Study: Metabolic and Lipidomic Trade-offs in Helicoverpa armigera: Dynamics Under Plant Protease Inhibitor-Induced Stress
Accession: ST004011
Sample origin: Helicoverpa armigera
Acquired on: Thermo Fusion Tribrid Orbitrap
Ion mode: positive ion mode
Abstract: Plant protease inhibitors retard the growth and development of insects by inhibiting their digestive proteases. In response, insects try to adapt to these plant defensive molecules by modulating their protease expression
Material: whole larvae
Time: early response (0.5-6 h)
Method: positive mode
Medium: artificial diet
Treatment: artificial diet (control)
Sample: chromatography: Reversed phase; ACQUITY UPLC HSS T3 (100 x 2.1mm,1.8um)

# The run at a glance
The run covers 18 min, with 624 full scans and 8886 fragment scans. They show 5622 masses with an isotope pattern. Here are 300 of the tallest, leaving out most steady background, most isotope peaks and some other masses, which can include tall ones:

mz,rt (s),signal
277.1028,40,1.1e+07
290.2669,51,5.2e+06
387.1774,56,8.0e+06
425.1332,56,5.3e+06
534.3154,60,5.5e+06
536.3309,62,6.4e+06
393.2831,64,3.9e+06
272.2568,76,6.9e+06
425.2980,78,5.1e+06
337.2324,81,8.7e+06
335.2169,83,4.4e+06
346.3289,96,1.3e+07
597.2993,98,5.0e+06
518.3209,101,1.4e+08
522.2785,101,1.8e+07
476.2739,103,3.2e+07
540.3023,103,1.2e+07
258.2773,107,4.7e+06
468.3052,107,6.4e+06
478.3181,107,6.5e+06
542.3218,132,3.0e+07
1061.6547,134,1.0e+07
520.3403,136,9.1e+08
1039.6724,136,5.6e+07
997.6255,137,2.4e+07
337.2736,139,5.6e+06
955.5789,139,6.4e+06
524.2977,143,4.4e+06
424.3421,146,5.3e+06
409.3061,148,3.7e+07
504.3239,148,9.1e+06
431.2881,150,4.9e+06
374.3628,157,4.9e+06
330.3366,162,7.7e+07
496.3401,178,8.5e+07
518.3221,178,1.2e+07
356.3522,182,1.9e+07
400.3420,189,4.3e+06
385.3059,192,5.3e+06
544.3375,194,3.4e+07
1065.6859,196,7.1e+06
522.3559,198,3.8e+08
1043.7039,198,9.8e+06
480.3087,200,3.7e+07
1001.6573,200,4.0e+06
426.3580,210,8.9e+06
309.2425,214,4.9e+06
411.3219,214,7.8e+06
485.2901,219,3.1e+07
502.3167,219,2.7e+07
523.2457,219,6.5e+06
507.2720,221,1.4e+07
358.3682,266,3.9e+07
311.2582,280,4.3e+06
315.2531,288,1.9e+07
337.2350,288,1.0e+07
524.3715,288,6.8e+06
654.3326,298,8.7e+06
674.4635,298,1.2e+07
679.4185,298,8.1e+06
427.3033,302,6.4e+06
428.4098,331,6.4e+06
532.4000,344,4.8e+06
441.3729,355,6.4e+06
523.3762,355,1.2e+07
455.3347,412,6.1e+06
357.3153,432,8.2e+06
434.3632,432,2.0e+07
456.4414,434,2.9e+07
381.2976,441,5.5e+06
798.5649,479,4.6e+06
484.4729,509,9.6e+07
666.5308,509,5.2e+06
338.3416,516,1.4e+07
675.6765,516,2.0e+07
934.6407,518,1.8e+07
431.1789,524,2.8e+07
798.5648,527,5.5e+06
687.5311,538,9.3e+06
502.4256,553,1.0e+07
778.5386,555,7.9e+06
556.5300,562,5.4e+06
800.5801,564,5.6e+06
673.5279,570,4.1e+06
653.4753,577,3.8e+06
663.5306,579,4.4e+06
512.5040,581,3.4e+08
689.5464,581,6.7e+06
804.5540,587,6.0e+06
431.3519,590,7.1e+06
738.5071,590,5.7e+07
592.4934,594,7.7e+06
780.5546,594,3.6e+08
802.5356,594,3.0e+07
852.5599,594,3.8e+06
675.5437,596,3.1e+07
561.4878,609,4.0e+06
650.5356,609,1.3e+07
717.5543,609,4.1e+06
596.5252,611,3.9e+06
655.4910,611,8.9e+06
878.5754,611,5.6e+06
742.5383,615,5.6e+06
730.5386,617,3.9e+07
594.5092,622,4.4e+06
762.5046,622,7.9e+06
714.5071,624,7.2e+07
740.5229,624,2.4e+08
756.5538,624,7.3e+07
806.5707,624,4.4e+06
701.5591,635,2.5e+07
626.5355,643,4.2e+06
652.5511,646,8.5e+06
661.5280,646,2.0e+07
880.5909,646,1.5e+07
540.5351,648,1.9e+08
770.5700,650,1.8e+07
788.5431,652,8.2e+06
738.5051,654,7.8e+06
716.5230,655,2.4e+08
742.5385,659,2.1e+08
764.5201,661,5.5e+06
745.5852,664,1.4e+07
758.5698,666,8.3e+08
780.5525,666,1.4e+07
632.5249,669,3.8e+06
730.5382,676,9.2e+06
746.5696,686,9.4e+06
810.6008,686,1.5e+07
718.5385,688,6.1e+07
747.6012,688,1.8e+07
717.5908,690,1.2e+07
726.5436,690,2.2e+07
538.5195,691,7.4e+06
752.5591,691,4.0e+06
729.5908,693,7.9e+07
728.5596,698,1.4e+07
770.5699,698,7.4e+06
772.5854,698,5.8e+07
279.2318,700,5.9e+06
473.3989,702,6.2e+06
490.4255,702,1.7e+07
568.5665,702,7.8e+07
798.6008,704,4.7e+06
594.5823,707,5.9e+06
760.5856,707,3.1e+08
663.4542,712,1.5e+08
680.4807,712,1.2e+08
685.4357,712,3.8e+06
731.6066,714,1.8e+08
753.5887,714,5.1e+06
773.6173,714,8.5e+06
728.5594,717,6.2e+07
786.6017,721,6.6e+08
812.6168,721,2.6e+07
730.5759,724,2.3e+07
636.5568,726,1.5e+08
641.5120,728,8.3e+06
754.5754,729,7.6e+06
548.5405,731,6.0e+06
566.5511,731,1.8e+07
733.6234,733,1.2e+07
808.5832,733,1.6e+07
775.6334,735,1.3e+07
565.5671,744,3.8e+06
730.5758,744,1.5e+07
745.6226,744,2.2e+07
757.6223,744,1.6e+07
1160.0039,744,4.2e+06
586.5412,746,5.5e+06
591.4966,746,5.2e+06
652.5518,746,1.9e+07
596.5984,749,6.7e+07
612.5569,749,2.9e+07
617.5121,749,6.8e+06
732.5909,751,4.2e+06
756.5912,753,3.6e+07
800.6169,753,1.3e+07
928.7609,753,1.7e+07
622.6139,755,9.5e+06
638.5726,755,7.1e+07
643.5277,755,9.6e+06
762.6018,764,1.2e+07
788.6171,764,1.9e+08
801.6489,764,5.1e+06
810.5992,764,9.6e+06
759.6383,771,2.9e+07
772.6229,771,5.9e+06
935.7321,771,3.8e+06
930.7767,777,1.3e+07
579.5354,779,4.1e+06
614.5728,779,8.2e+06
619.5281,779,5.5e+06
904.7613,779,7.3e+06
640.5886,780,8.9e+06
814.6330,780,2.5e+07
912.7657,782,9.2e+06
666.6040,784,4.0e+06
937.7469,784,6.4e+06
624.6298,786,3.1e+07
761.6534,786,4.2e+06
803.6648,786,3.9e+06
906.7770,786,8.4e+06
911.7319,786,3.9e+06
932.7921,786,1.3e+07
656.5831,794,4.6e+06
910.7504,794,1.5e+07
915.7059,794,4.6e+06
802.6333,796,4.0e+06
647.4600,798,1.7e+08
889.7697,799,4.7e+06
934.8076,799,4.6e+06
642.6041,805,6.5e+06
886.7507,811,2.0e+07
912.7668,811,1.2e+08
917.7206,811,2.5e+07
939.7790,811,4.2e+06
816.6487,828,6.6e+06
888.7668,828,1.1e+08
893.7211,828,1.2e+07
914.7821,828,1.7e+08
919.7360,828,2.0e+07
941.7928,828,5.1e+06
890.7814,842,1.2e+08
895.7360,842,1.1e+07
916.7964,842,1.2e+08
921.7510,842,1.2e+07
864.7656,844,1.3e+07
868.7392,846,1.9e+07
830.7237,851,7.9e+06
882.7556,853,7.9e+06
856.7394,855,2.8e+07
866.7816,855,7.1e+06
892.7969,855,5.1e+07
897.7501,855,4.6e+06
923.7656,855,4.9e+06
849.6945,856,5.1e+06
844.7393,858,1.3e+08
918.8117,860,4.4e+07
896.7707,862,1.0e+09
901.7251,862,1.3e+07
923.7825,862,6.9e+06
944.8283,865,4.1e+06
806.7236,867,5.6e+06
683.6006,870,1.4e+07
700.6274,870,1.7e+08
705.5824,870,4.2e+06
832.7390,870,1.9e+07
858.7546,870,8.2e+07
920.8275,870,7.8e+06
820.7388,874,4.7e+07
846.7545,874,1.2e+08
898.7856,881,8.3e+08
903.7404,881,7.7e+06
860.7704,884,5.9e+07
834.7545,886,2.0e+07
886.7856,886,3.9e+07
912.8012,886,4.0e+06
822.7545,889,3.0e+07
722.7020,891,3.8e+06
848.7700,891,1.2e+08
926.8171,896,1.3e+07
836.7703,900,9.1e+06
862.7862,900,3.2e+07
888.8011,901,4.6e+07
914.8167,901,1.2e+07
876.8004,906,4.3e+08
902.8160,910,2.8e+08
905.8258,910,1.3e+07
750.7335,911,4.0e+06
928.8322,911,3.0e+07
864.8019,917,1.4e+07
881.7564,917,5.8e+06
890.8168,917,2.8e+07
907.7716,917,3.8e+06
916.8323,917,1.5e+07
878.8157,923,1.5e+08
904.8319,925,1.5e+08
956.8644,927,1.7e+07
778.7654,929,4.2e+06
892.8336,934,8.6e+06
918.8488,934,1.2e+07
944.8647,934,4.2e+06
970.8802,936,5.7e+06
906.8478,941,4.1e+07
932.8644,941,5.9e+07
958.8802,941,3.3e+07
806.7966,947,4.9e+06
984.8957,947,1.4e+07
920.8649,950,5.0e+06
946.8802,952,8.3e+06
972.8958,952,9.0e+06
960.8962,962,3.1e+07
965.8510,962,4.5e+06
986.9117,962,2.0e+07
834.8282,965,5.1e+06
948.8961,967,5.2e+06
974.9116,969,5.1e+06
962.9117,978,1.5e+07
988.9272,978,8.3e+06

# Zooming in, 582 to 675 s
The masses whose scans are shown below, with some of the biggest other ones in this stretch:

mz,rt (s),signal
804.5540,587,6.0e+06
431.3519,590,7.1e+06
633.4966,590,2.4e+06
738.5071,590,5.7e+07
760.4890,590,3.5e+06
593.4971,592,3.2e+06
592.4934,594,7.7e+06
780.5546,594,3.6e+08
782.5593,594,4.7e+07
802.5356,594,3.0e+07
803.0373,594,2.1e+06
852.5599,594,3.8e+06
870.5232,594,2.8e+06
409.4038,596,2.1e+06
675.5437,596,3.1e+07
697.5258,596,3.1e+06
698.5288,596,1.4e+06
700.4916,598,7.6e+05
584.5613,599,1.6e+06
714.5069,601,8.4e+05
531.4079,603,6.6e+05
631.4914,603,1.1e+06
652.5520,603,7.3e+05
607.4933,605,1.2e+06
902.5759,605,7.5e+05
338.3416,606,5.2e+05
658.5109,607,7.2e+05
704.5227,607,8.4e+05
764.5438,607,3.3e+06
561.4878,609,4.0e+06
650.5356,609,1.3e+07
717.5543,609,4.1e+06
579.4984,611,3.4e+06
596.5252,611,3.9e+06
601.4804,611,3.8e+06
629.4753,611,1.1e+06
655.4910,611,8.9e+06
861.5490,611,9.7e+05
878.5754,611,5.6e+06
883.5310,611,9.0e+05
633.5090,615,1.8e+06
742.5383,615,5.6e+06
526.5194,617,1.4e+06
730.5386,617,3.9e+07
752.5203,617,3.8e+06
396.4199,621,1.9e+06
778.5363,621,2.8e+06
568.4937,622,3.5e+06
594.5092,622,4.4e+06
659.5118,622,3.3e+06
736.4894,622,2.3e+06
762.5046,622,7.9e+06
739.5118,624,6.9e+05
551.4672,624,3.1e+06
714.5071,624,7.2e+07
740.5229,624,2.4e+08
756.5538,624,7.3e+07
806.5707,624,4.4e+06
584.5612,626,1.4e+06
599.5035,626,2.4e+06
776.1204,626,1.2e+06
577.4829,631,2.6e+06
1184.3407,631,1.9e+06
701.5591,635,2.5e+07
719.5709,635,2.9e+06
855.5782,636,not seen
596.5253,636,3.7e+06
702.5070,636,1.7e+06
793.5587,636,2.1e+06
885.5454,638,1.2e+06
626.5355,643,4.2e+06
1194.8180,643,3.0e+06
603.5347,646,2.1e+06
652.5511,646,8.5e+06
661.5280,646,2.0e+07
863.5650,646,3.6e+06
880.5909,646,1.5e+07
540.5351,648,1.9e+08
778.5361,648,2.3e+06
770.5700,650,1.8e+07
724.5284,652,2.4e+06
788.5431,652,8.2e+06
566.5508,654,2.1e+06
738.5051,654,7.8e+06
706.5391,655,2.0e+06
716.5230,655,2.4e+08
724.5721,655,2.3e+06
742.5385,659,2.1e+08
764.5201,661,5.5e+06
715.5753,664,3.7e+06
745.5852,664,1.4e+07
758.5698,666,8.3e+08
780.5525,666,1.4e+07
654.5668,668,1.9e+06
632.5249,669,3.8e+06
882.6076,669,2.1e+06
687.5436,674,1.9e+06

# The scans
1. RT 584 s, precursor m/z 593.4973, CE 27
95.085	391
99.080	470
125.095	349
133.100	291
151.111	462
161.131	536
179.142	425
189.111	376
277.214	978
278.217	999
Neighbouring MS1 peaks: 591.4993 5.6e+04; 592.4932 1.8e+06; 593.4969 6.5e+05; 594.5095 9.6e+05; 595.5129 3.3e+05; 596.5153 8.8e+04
Best ion formula, uncertain: C36H66NO5+. What was isolated is the M+1 isotope of that ion. (p = 0.64)

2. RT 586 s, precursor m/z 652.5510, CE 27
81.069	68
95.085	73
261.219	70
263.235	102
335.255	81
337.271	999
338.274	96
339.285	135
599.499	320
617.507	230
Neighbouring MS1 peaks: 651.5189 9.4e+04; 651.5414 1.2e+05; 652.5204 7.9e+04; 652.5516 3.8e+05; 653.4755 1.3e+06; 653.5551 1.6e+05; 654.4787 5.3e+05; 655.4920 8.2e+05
Likely formula C39H70O6 ([M+NH4]+, ion C39H74NO6+). (p = 0.98).
Fragment ions: 81.069 = C6H9+ | 95.085 = C7H11+ | 261.219 = C18H29O+ | 263.235 = C18H31O+ | 335.255 = C21H35O3+ | 337.271 = C21H37O3+ | 599.499 = C39H67O4+ (loss of 2 H2O + NH3)

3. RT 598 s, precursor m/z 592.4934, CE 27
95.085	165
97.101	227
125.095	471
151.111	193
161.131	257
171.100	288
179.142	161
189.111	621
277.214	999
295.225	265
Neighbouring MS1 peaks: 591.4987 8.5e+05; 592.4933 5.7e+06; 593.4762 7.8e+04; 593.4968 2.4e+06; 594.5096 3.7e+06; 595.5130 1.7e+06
Best ion formula, uncertain: C36H66NO5+. (p = 0.69).
Fragment ions: 95.085 = C7H11+ | 97.101 = C7H13+ | 125.095 = C8H13O+ | 151.111 = C10H15O+ | 161.131 = C12H17+ | 171.100 = C9H15O3+ | 179.142 = C12H19O+ | 189.111 = C9H17O4+ | 277.214 = C18H29O2+ | 295.225 = C18H31O3+

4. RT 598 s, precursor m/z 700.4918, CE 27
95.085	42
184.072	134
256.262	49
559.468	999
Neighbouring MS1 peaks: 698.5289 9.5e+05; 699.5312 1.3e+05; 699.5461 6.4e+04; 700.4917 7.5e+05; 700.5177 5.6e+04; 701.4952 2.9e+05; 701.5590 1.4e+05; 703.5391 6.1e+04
Ion formula C38H71NO8P+; adduct and structure open. (p = 1.00). Likely class: Glycerophospholipids.
Fragment ions: 95.085 = C7H11+ | 184.072 = C5H15NO4P+ | 256.262 = C16H34NO+ | 559.468 = C36H63O4+ (loss of C2H8NO4P)

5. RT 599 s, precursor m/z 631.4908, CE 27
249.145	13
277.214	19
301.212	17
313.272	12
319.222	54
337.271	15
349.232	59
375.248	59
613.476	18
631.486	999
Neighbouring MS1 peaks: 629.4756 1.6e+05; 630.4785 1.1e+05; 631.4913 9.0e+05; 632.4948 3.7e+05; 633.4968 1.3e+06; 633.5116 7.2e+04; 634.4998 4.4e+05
Likely formula C37H68O6 ([M+Na]+, ion C37H68NaO6+). (p = 0.99). Likely class: Glycerolipids.
Fragment ions: 249.145 = C13H22NaO3+ | 277.214 = C18H29O2+ | 301.212 = C18H30NaO2+ | 313.272 = C19H37O3+ | 319.222 = C18H32NaO3+ | 337.271 = C21H37O3+ | 349.232 = C19H34NaO4+ | 375.248 = C21H36NaO4+ | 613.476 = C37H66NaO5+ (loss of H2O) | 631.486 = C37H68NaO6+ precursor

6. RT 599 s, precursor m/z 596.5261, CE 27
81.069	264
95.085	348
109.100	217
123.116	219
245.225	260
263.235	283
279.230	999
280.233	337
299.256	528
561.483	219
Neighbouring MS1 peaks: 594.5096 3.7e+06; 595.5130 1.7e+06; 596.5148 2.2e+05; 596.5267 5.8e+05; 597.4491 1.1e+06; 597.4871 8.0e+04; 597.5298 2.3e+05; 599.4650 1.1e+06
Likely formula C36H66O5 ([M+NH4]+, ion C36H70NO5+). (p = 0.80).
Candidates for C36H66O5 [M+NH4]+, with the chance of each: CCCCCC=CCC(CCCCCCCCC(=O)O)OC(CC=CCCCCC)CCCCCCCCC(=O)O, p=0.08 | CCCCCCC(O)CC=CCCCCCCCC(=O)OC(CC=CCCCCCCCC(=O)O)CCCCCC, p=0.06 | 13-[(Z)-13-hydroxyoctadec-9-enoyl]oxyoctadec-9-enoic acid, CCCCCC(O)CCC=CCCCCCCCC(=O)OC(CCC=CCCCCCCCC(=O)O)CCCCC, p=0.03 | other, p=0.83
Fragment ions: 81.069 = C6H9+ | 95.085 = C7H11+ | 109.100 = C8H13+ | 123.116 = C9H15+ | 245.225 = C18H29+ | 263.235 = C18H31O+ | 279.230 = C18H31O2+ | 299.256 = C18H35O3+ | 561.483 = C36H65O4+ (loss of H2O + NH3)

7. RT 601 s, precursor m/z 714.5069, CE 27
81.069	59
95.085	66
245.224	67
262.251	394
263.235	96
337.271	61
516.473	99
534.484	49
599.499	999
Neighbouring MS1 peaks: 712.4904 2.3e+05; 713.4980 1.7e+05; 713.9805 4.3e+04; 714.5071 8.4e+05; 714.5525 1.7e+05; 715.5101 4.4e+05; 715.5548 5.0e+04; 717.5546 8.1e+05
Best ion formula, uncertain: C39H73NO8P+. (p = 0.76).
Fragment ions: 81.069 = C6H9+ | 95.085 = C7H11+ | 245.224 = C18H29+ | 262.251 = C18H32N+ | 263.235 = C18H31O+ | 337.271 = C21H37O3+ | 516.473 = C34H62NO2+ (loss of C5H11O6P) | 534.484 = C34H64NO3+ (loss of C5H9O5P)

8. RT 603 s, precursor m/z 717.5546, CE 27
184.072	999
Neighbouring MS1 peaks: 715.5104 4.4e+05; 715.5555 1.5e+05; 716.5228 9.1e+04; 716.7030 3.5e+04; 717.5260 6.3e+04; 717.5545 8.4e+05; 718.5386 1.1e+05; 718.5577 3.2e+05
Likely formula C39H77N2O7P ([M+H]+, ion C39H78N2O7P+). (p = 0.89).
Fragment ions: 184.072 = C5H15NO4P+

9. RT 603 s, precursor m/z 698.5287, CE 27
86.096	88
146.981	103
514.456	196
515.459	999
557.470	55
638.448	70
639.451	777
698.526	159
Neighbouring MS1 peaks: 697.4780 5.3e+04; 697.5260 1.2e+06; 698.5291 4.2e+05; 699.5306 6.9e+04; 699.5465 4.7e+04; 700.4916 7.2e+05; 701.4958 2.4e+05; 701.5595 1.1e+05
[M+Na]+ of SM 32:1;O2, C37H75N2O6P. What was isolated is the M+1 isotope of that ion. (p = 0.90)

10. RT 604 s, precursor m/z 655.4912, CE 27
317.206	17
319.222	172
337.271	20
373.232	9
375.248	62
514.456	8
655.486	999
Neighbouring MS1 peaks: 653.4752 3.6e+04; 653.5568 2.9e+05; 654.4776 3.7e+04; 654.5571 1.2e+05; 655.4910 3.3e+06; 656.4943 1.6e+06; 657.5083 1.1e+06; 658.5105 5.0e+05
Likely formula C39H68O6 ([M+Na]+, ion C39H68NaO6+). (p = 0.76).
Fragment ions: 317.206 = C18H30NaO3+ | 319.222 = C18H32NaO3+ | 337.271 = C21H37O3+ | 373.232 = C21H34NaO4+ | 375.248 = C21H36NaO4+ | 655.486 = C39H68NaO6+ precursor

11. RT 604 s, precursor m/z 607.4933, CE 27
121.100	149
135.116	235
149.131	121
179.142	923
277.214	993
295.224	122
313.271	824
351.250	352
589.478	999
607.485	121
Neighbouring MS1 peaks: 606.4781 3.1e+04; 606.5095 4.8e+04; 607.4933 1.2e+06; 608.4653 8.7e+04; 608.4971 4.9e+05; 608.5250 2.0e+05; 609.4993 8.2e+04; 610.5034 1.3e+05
Best ion formula, uncertain: C37H67O6+.
Fragment ions: 121.100 = C9H13+ | 135.116 = C10H15+ | 149.131 = C11H17+ | 179.142 = C12H19O+ | 277.214 = C18H29O2+ | 295.224 = C18H31O3+ | 313.271 = C19H37O3+ | 351.250 = C21H35O4+ | 589.478 = C37H65O5+ (loss of H2O) | 607.485 = C37H67O6+ precursor

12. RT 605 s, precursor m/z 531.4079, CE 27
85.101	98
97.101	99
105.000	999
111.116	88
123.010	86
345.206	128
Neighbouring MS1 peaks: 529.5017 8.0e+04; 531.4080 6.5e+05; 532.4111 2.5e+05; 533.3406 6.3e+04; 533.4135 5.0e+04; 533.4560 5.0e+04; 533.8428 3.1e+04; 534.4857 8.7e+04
Likely formula C30H58O5S ([M+H]+, ion C30H59O5S+). (p = 0.98).
Candidates for C30H58O5S [M+H]+, with the chance of each: Didodecyl 3,3'-sulphinylbispropionate, CCCCCCCCCCCCOC(=O)CC[S+]([O-])CCC(=O)OCCCCCCCCCCCC, p=0.44 | CCCCCCCCCCCCOC(=O)CCSCCC(=O)OCCCCCCC(O)CCCCC, p=0.04 | CCCCCCCCCCCCOC(=O)CCSCC(O)C(=O)OCCCCCCCCCCCC, p=0.03 | CCCCCCCCCCCCOC(=O)CCSCCC(=O)OCCCCCCCCCCCCO (in silico), p=0.03 | other, p=0.46
Fragment ions: 85.101 = C6H13+ | 97.101 = C7H13+ | 105.000 = C3H5O2S+ | 111.116 = C8H15+ | 123.010 = C3H7O3S+ | 345.206 = C18H33O4S+ (loss of C12H26O)

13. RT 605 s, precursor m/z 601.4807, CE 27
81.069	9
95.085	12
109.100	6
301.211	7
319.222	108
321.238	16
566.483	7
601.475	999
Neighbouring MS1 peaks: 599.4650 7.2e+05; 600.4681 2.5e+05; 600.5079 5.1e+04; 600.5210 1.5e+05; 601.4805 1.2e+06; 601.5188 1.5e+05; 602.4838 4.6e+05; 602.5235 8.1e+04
Appears at about the same time as scan 6, and the two masses fit one molecule, C36H66O5, as [M+NH4]+ there and [M+Na]+ here. So this ion is probably C36H66NaO5+.
Fragment ions: 81.069 = C6H9+ | 95.085 = C7H11+ | 109.100 = C8H13+ | 301.211 = C18H30NaO2+ | 319.222 = C18H32NaO3+ | 321.238 = C18H34NaO3+ | 601.475 = C36H66NaO5+ precursor

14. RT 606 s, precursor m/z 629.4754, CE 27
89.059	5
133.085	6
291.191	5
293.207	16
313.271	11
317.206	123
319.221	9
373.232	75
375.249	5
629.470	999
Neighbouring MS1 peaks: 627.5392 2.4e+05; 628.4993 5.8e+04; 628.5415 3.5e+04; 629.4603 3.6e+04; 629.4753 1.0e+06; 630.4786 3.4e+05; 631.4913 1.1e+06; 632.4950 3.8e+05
Best ion formula, uncertain: C37H66NaO6+.
Fragment ions: 291.191 = C16H28NaO3+ | 293.207 = C16H30NaO3+ | 317.206 = C18H30NaO3+ | 319.221 = C18H32NaO3+ | 373.232 = C21H34NaO4+ | 375.249 = C21H36NaO4+ | 629.470 = C37H66NaO6+ precursor

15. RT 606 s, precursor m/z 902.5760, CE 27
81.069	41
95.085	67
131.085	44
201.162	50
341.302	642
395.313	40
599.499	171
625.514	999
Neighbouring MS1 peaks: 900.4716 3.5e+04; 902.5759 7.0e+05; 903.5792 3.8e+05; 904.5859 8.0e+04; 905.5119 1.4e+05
Fragments are those of a phosphatidylinositol. Mass fits PI 38:5, C47H81O13P, as [M+NH4]+.
Fragment ions: 81.069 = C6H9+ | 95.085 = C7H11+ | 131.085 = C10H11+ | 201.162 = C15H21+ | 341.302 = C21H41O3+ | 395.313 = C24H43O4+ | 599.499 = C39H67O4+

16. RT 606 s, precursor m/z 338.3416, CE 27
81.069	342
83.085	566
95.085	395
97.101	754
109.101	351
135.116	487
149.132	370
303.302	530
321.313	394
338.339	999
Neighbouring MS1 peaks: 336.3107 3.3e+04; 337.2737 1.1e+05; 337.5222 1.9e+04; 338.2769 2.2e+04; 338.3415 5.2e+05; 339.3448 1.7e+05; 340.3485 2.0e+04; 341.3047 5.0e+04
Likely formula C22H43NO ([M+H]+, ion C22H44NO+). (p = 0.93).
Fragment ions: 81.069 = C6H9+ | 83.085 = C6H11+ | 95.085 = C7H11+ | 97.101 = C7H13+ | 109.101 = C8H13+ | 135.116 = C10H15+ | 149.132 = C11H17+ | 303.302 = C22H39+ (loss of H2O + NH3) | 321.313 = C22H41O+ (loss of NH3) | 338.339 = C22H44NO+ precursor

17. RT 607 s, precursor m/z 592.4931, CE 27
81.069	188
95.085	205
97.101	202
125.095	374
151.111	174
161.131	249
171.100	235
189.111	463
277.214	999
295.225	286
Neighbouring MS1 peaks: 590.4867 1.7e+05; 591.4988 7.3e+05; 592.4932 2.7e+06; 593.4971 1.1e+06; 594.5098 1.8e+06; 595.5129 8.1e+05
Best ion formula, uncertain: C34H67NNaO5+. This ion alone may not settle the call. (p = 0.89).
Fragment ions: 81.069 = C6H9+ | 95.085 = C7H11+ | 97.101 = C7H13+ | 125.095 = C8H13O+ | 151.111 = C10H15O+ | 161.131 = C12H17+ | 171.100 = C9H15O3+ | 189.111 = C9H17O4+ | 277.214 = C18H29O2+ | 295.225 = C18H31O3+

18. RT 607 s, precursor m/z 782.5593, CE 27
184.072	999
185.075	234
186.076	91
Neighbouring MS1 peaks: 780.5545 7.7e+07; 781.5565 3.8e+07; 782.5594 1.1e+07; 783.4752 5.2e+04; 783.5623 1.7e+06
Tentatively the lipid PC 36:5 (C44H78NO8P, [M+H]+). What was isolated is the M+2 isotope of that ion. (p = 0.60)

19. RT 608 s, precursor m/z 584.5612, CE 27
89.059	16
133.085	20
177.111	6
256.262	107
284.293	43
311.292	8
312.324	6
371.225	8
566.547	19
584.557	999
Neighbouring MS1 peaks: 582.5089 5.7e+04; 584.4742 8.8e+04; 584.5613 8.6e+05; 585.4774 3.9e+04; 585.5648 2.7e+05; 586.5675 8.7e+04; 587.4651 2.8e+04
Likely the lipid Cer 36:0;O3 (C36H73NO4, [M+H]+). (p = 0.75).
Fragment ions: 256.262 = C16H34NO+ | 284.293 = C18H38NO+ | 311.292 = C20H39O2+ | 312.324 = C20H42NO+ | 566.547 = C36H72NO3+ (loss of H2O) | 584.557 = C36H74NO4+ precursor

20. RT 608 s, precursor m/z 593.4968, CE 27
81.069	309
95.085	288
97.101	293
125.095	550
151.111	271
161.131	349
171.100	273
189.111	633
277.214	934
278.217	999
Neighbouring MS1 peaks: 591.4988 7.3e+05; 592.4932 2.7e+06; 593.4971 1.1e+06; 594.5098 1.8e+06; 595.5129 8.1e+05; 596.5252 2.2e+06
By mass alone: 171.100 C9H15O3+, 161.131 C12H17+, 151.111 C10H15O+, 125.095 C8H13O+, 97.101 C7H13+, 95.085 C7H11+, 81.069 C6H9+. No confident formula. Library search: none.

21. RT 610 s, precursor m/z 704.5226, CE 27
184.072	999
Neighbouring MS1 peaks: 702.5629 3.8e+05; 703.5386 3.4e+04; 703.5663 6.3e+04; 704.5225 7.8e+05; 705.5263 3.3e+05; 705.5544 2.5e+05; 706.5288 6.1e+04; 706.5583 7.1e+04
Likely formula C38H74NO8P ([M+H]+, ion C38H75NO8P+). (p = 1.00).
Fragment ions: 184.072 = C5H15NO4P+

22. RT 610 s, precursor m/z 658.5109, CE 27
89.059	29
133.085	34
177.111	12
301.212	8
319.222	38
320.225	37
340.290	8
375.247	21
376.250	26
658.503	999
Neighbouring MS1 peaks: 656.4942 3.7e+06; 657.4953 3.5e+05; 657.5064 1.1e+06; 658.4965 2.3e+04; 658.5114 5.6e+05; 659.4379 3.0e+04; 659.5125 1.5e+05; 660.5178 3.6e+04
Best ion formula, uncertain: C39H70NaO6+.

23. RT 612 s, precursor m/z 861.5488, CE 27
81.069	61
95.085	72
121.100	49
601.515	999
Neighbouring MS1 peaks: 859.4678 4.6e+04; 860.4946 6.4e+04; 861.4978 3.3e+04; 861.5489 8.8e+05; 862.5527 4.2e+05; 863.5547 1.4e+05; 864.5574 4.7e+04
Likely formula C45H81O13P ([M+H]+, ion C45H82O13P+). (p = 0.98).
Fragment ions: 81.069 = C6H9+ | 95.085 = C7H11+ | 121.100 = C9H13+ | 601.515 = C39H69O4+

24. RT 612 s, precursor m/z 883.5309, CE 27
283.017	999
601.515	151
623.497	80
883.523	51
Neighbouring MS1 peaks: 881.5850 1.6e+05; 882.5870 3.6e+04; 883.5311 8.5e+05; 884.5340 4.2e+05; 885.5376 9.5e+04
Appears at about the same time as scan 23, and together they fit one molecule, C45H81O13P, as [M+H]+ there and [M+Na]+ here. So this ion is probably C45H81NaO13P+.
Fragment ions: 283.017 = C6H13NaO9P+ | 883.523 = C45H81NaO13P+ precursor

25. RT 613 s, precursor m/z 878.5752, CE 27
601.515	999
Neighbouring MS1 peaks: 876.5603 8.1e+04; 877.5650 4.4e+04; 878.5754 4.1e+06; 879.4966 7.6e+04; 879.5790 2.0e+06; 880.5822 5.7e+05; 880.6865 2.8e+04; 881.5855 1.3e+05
Comes out with scan 23, and the two masses fit one molecule, C45H81O13P, as [M+H]+ there and [M+NH4]+ here. phosphatidylinositol; PI 36:3; C45H81O13P; [M+NH4]+.
Fragment ions: 601.515 = C39H69O4+

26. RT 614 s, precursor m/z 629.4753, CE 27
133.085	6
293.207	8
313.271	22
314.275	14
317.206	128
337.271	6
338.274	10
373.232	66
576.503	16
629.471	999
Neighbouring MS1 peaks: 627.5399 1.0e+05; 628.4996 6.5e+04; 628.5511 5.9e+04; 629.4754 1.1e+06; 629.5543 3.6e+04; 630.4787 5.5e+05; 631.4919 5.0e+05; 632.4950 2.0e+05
Best ion formula, uncertain: C37H66NaO6+.
Fragment ions: 293.207 = C16H30NaO3+ | 313.271 = C19H37O3+ | 317.206 = C18H30NaO3+ | 337.271 = C21H37O3+ | 373.232 = C21H34NaO4+ | 629.471 = C37H66NaO6+ precursor

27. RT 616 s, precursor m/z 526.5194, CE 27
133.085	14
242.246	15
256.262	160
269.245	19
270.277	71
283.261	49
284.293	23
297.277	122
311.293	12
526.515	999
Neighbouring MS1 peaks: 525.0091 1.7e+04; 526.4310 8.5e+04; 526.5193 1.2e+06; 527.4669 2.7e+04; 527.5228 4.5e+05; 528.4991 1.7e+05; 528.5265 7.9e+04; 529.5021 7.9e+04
Best ion formula, uncertain: C33H68NO3+. (p = 0.77).
Fragment ions: 242.246 = C15H32NO+ | 256.262 = C16H34NO+ | 269.245 = C17H33O2+ | 270.277 = C17H36NO+ | 283.261 = C18H35O2+ | 284.293 = C18H38NO+ | 297.277 = C19H37O2+ | 311.293 = C20H39O2+ | 526.515 = C33H68NO3+ precursor

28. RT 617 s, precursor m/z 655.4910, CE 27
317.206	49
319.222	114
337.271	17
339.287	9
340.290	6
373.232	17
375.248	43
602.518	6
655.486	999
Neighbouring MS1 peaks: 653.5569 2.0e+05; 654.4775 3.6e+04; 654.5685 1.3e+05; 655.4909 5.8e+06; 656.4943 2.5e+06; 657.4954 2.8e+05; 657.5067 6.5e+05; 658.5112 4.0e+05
Likely formula C39H68O6 ([M+Na]+, ion C39H68NaO6+). (p = 0.91).
Fragment ions: 317.206 = C18H30NaO3+ | 319.222 = C18H32NaO3+ | 337.271 = C21H37O3+ | 339.287 = C21H39O3+ | 373.232 = C21H34NaO4+ | 375.248 = C21H36NaO4+ | 655.486 = C39H68NaO6+ precursor

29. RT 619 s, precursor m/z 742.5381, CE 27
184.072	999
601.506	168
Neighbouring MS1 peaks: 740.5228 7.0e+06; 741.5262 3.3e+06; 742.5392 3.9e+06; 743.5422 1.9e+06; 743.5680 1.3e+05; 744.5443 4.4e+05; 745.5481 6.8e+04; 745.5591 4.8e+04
Ion formula C41H77NO8P+; adduct and structure open. (p = 1.00).
Fragment ions: 184.072 = C5H15NO4P+

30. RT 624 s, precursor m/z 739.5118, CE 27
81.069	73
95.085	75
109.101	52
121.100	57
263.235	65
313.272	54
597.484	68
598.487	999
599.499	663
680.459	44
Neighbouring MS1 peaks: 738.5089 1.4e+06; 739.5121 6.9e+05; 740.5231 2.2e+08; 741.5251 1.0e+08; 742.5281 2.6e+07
Neutral losses: C2H8NO4P to 598.487. By mass alone: 121.100 C9H13+, 109.101 C8H13+, 95.085 C7H11+, 81.069 C6H9+. Tentative formulas, best first: C40H71N2O10+ 0.12. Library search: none.

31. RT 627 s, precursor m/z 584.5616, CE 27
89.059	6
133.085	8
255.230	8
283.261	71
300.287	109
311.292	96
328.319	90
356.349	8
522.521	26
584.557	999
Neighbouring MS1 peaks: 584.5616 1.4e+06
Best ion formula, uncertain: C36H74NO4+. (p = 0.73).
Fragment ions: 255.230 = C16H31O2+ | 283.261 = C18H35O2+ | 300.287 = C18H38NO2+ | 311.292 = C20H39O2+ | 328.319 = C20H42NO2+ | 356.349 = C22H46NO2+ | 522.521 = C34H68NO2+ (loss of C2H6O2) | 584.557 = C36H74NO4+ precursor

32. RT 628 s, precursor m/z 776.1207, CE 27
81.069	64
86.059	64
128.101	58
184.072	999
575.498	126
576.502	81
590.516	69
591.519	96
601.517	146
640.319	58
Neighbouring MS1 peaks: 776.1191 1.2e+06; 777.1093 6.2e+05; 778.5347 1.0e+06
By mass alone: 86.059 C4H8NO+, 81.069 C6H9+. No confident formula. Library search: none.

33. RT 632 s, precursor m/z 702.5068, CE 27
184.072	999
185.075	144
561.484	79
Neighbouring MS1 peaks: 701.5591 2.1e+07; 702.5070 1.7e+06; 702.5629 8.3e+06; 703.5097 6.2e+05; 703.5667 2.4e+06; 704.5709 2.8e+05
Ion formula C38H73NO8P+; adduct and structure open. (p = 1.00).
Fragment ions: 184.072 = C5H15NO4P+ | 561.484 = C36H65O4+ (loss of C2H8NO4P)

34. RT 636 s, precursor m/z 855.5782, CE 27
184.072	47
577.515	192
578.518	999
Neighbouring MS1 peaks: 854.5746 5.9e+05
Ion formula C43H85NO13P+; adduct and structure open. What was isolated is the M+1 isotope of that ion.

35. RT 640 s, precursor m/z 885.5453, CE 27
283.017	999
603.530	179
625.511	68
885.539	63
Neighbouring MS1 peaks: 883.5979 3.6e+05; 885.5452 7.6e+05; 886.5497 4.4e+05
Likely formula C45H83O13P ([M+Na]+, ion C45H83NaO13P+). (p = 0.95).
Fragment ions: 283.017 = C6H13NaO9P+ | 885.539 = C45H83NaO13P+ precursor

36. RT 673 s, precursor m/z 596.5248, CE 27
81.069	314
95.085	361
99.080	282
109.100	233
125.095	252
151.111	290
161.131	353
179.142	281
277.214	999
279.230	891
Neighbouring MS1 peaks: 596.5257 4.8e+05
Best ion formula, uncertain: C36H70NO5+. The call may need more than this one scan. (p = 0.77).
Fragment ions: 81.069 = C6H9+ | 95.085 = C7H11+ | 99.080 = C6H11O+ | 109.100 = C8H13+ | 125.095 = C8H13O+ | 151.111 = C10H15O+ | 161.131 = C12H17+ | 179.142 = C12H19O+ | 277.214 = C18H29O2+ | 279.230 = C18H31O2+

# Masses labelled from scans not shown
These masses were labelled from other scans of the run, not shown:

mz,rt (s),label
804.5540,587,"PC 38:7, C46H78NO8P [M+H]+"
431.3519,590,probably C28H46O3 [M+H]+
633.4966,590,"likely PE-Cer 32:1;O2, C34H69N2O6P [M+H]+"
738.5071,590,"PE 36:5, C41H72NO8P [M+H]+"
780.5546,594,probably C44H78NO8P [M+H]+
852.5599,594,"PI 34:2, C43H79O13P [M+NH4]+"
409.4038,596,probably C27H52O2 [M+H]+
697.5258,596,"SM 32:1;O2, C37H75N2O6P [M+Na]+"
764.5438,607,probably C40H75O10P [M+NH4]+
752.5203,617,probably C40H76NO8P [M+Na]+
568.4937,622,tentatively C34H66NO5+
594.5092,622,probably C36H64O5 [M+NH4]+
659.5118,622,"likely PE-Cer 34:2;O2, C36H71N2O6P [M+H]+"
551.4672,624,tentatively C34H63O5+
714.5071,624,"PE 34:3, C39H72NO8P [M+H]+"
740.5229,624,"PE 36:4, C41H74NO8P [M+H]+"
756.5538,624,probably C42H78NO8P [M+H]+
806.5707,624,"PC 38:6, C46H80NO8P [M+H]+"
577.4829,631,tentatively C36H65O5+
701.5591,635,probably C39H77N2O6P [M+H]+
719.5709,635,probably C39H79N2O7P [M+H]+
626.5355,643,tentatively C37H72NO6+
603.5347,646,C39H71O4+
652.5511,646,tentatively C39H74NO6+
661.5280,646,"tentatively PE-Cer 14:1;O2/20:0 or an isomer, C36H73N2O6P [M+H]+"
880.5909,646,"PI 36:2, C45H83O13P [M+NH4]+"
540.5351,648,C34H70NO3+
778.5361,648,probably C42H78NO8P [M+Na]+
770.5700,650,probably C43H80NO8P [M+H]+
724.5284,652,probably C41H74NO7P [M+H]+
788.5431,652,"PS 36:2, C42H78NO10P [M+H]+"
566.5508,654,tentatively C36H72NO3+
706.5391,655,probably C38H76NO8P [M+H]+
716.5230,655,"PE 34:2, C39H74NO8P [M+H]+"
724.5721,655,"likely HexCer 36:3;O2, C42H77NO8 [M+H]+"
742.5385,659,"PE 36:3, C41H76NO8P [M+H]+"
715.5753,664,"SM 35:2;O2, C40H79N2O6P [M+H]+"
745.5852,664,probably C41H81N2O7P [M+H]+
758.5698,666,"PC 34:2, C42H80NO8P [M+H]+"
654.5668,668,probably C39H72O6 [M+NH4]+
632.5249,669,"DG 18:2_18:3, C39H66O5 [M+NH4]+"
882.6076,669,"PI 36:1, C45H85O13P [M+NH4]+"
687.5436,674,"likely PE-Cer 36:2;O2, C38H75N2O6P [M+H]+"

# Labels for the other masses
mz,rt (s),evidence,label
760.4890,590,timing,probably [M+Na]+ of the molecule that gives 738.5071 (PE 36:5)
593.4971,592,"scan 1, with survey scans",probably an isotope peak of 592.4934
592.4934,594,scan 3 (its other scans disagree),tentatively C36H66NO5+
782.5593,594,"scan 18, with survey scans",probably an isotope peak of 780.5546
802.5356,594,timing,probably [M+Na]+ of the molecule that gives 780.5546 (C44H78NO8P)
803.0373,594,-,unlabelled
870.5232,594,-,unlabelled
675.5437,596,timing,probably [M+H]+ of the molecule that gives 697.5258 (SM 32:1;O2)
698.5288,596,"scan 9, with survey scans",probably an isotope peak of 697.5258
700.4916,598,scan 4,C38H71NO8P+
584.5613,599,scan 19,"likely Cer 36:0;O3, C36H73NO4 [M+H]+"
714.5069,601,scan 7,tentatively C39H73NO8P+
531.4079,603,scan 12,probably C30H58O5S [M+H]+
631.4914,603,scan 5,probably C37H68O6 [M+Na]+
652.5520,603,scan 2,probably C39H70O6 [M+NH4]+
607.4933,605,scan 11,tentatively C37H67O6+
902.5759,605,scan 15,"PI 38:5, C47H81O13P [M+NH4]+"
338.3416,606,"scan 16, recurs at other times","probably C22H43NO [M+H]+ (perhaps background, or a peak's tail)"
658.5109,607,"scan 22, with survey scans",probably an isotope peak of 657.5075
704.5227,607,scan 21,probably C38H74NO8P [M+H]+
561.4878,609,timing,probably [M+H-H2O]+ of the molecule that gives 596.5252 (C36H66O5)
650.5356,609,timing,probably [M+NH4]+ of the molecule that gives 655.4910 (C39H68O6)
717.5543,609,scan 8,probably C39H77N2O7P [M+H]+
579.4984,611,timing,probably [M+H]+ of the molecule that gives 596.5252 (C36H66O5)
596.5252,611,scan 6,probably C36H66O5 [M+NH4]+
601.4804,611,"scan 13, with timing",probably [M+Na]+ of the molecule that gives 596.5252 (C36H66O5)
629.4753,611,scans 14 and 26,tentatively C37H66NaO6+
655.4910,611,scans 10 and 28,probably C39H68O6 [M+Na]+
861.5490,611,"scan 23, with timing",probably [M+H]+ of the molecule that gives 878.5754 (PI 36:3)
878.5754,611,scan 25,"PI 36:3, C45H81O13P [M+NH4]+"
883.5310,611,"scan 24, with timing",probably [M+Na]+ of the molecule that gives 878.5754 (PI 36:3)
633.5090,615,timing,probably [M+H]+ of the molecule that gives 655.4910 (C39H68O6)
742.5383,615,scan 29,C41H77NO8P+
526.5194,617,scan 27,tentatively C33H68NO3+
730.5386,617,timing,probably [M+H]+ of the molecule that gives 752.5203 (C40H76NO8P)
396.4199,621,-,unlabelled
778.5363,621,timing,probably [M+Na]+ of the molecule that gives 756.5538 (C42H78NO8P)
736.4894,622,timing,probably [M+Na]+ of the molecule that gives 714.5071 (PE 34:3)
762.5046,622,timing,probably [M+Na]+ of the molecule that gives 740.5229 (PE 36:4)
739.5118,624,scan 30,unlabelled
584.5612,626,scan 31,tentatively C36H74NO4+
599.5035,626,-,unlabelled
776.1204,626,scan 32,unlabelled
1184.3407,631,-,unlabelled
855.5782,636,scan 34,"perhaps an isotope peak of C43H85NO13P+ (not in the survey scan, so doubtful)"
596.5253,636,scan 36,tentatively C36H70NO5+
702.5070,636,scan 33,C38H73NO8P+
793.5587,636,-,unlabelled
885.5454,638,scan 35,probably C45H83O13P [M+Na]+
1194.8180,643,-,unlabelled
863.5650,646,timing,probably [M+H]+ of the molecule that gives 880.5909 (PI 36:2)
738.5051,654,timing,probably [M+Na]+ of the molecule that gives 716.5230 (PE 34:2)
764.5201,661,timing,probably [M+Na]+ of the molecule that gives 742.5385 (PE 36:3)
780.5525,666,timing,probably [M+Na]+ of the molecule that gives 758.5698 (PC 34:2)

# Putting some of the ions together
- At 590 s, 2 masses probably come from one molecule, PE 36:5 (C41H72NO8P): 738.5071 [M+H]+ and 760.4890 [M+Na]+.
- At 594 s, 2 masses probably come from one molecule, C44H78NO8P: 780.5546 [M+H]+ and 802.5356 [M+Na]+.
- At 596 s, 2 masses probably come from one molecule, SM 32:1;O2 (C37H75N2O6P): 697.5258 [M+Na]+ and 675.5437 [M+H]+.
- At 611 s, 3 masses probably come from one molecule, PI 36:3 (C45H81O13P): 878.5754 [M+NH4]+, 861.5490 [M+H]+ and 883.5310 [M+Na]+.
- At 611 s, 3 masses probably come from one molecule, C39H68O6: 655.4910 [M+Na]+, 633.5090 [M+H]+ and 650.5356 [M+NH4]+.
- At 611 s, 4 masses probably come from one molecule, C36H66O5: 596.5252 [M+NH4]+, 579.4984 [M+H]+, 601.4804 [M+Na]+ and 561.4878 [M+H-H2O]+.
- At 617 s, 2 masses probably come from one molecule, C40H76NO8P: 752.5203 [M+Na]+ and 730.5386 [M+H]+.
- At 624 s, 2 masses probably come from one molecule, PE 36:4 (C41H74NO8P): 740.5229 [M+H]+ and 762.5046 [M+Na]+.
- At 624 s, 2 masses probably come from one molecule, PE 34:3 (C39H72NO8P): 714.5071 [M+H]+ and 736.4894 [M+Na]+.
- At 624 s, 2 masses probably come from one molecule, C42H78NO8P: 756.5538 [M+H]+ and 778.5363 [M+Na]+.
- At 646 s, 2 masses probably come from one molecule, PI 36:2 (C45H83O13P): 880.5909 [M+NH4]+ and 863.5650 [M+H]+.
- At 655 s, 2 masses probably come from one molecule, PE 34:2 (C39H74NO8P): 716.5230 [M+H]+ and 738.5051 [M+Na]+.
- At 659 s, 2 masses probably come from one molecule, PE 36:3 (C41H76NO8P): 742.5385 [M+H]+ and 764.5201 [M+Na]+.
- At 666 s, 2 masses probably come from one molecule, PC 34:2 (C42H80NO8P): 758.5698 [M+H]+ and 780.5525 [M+Na]+.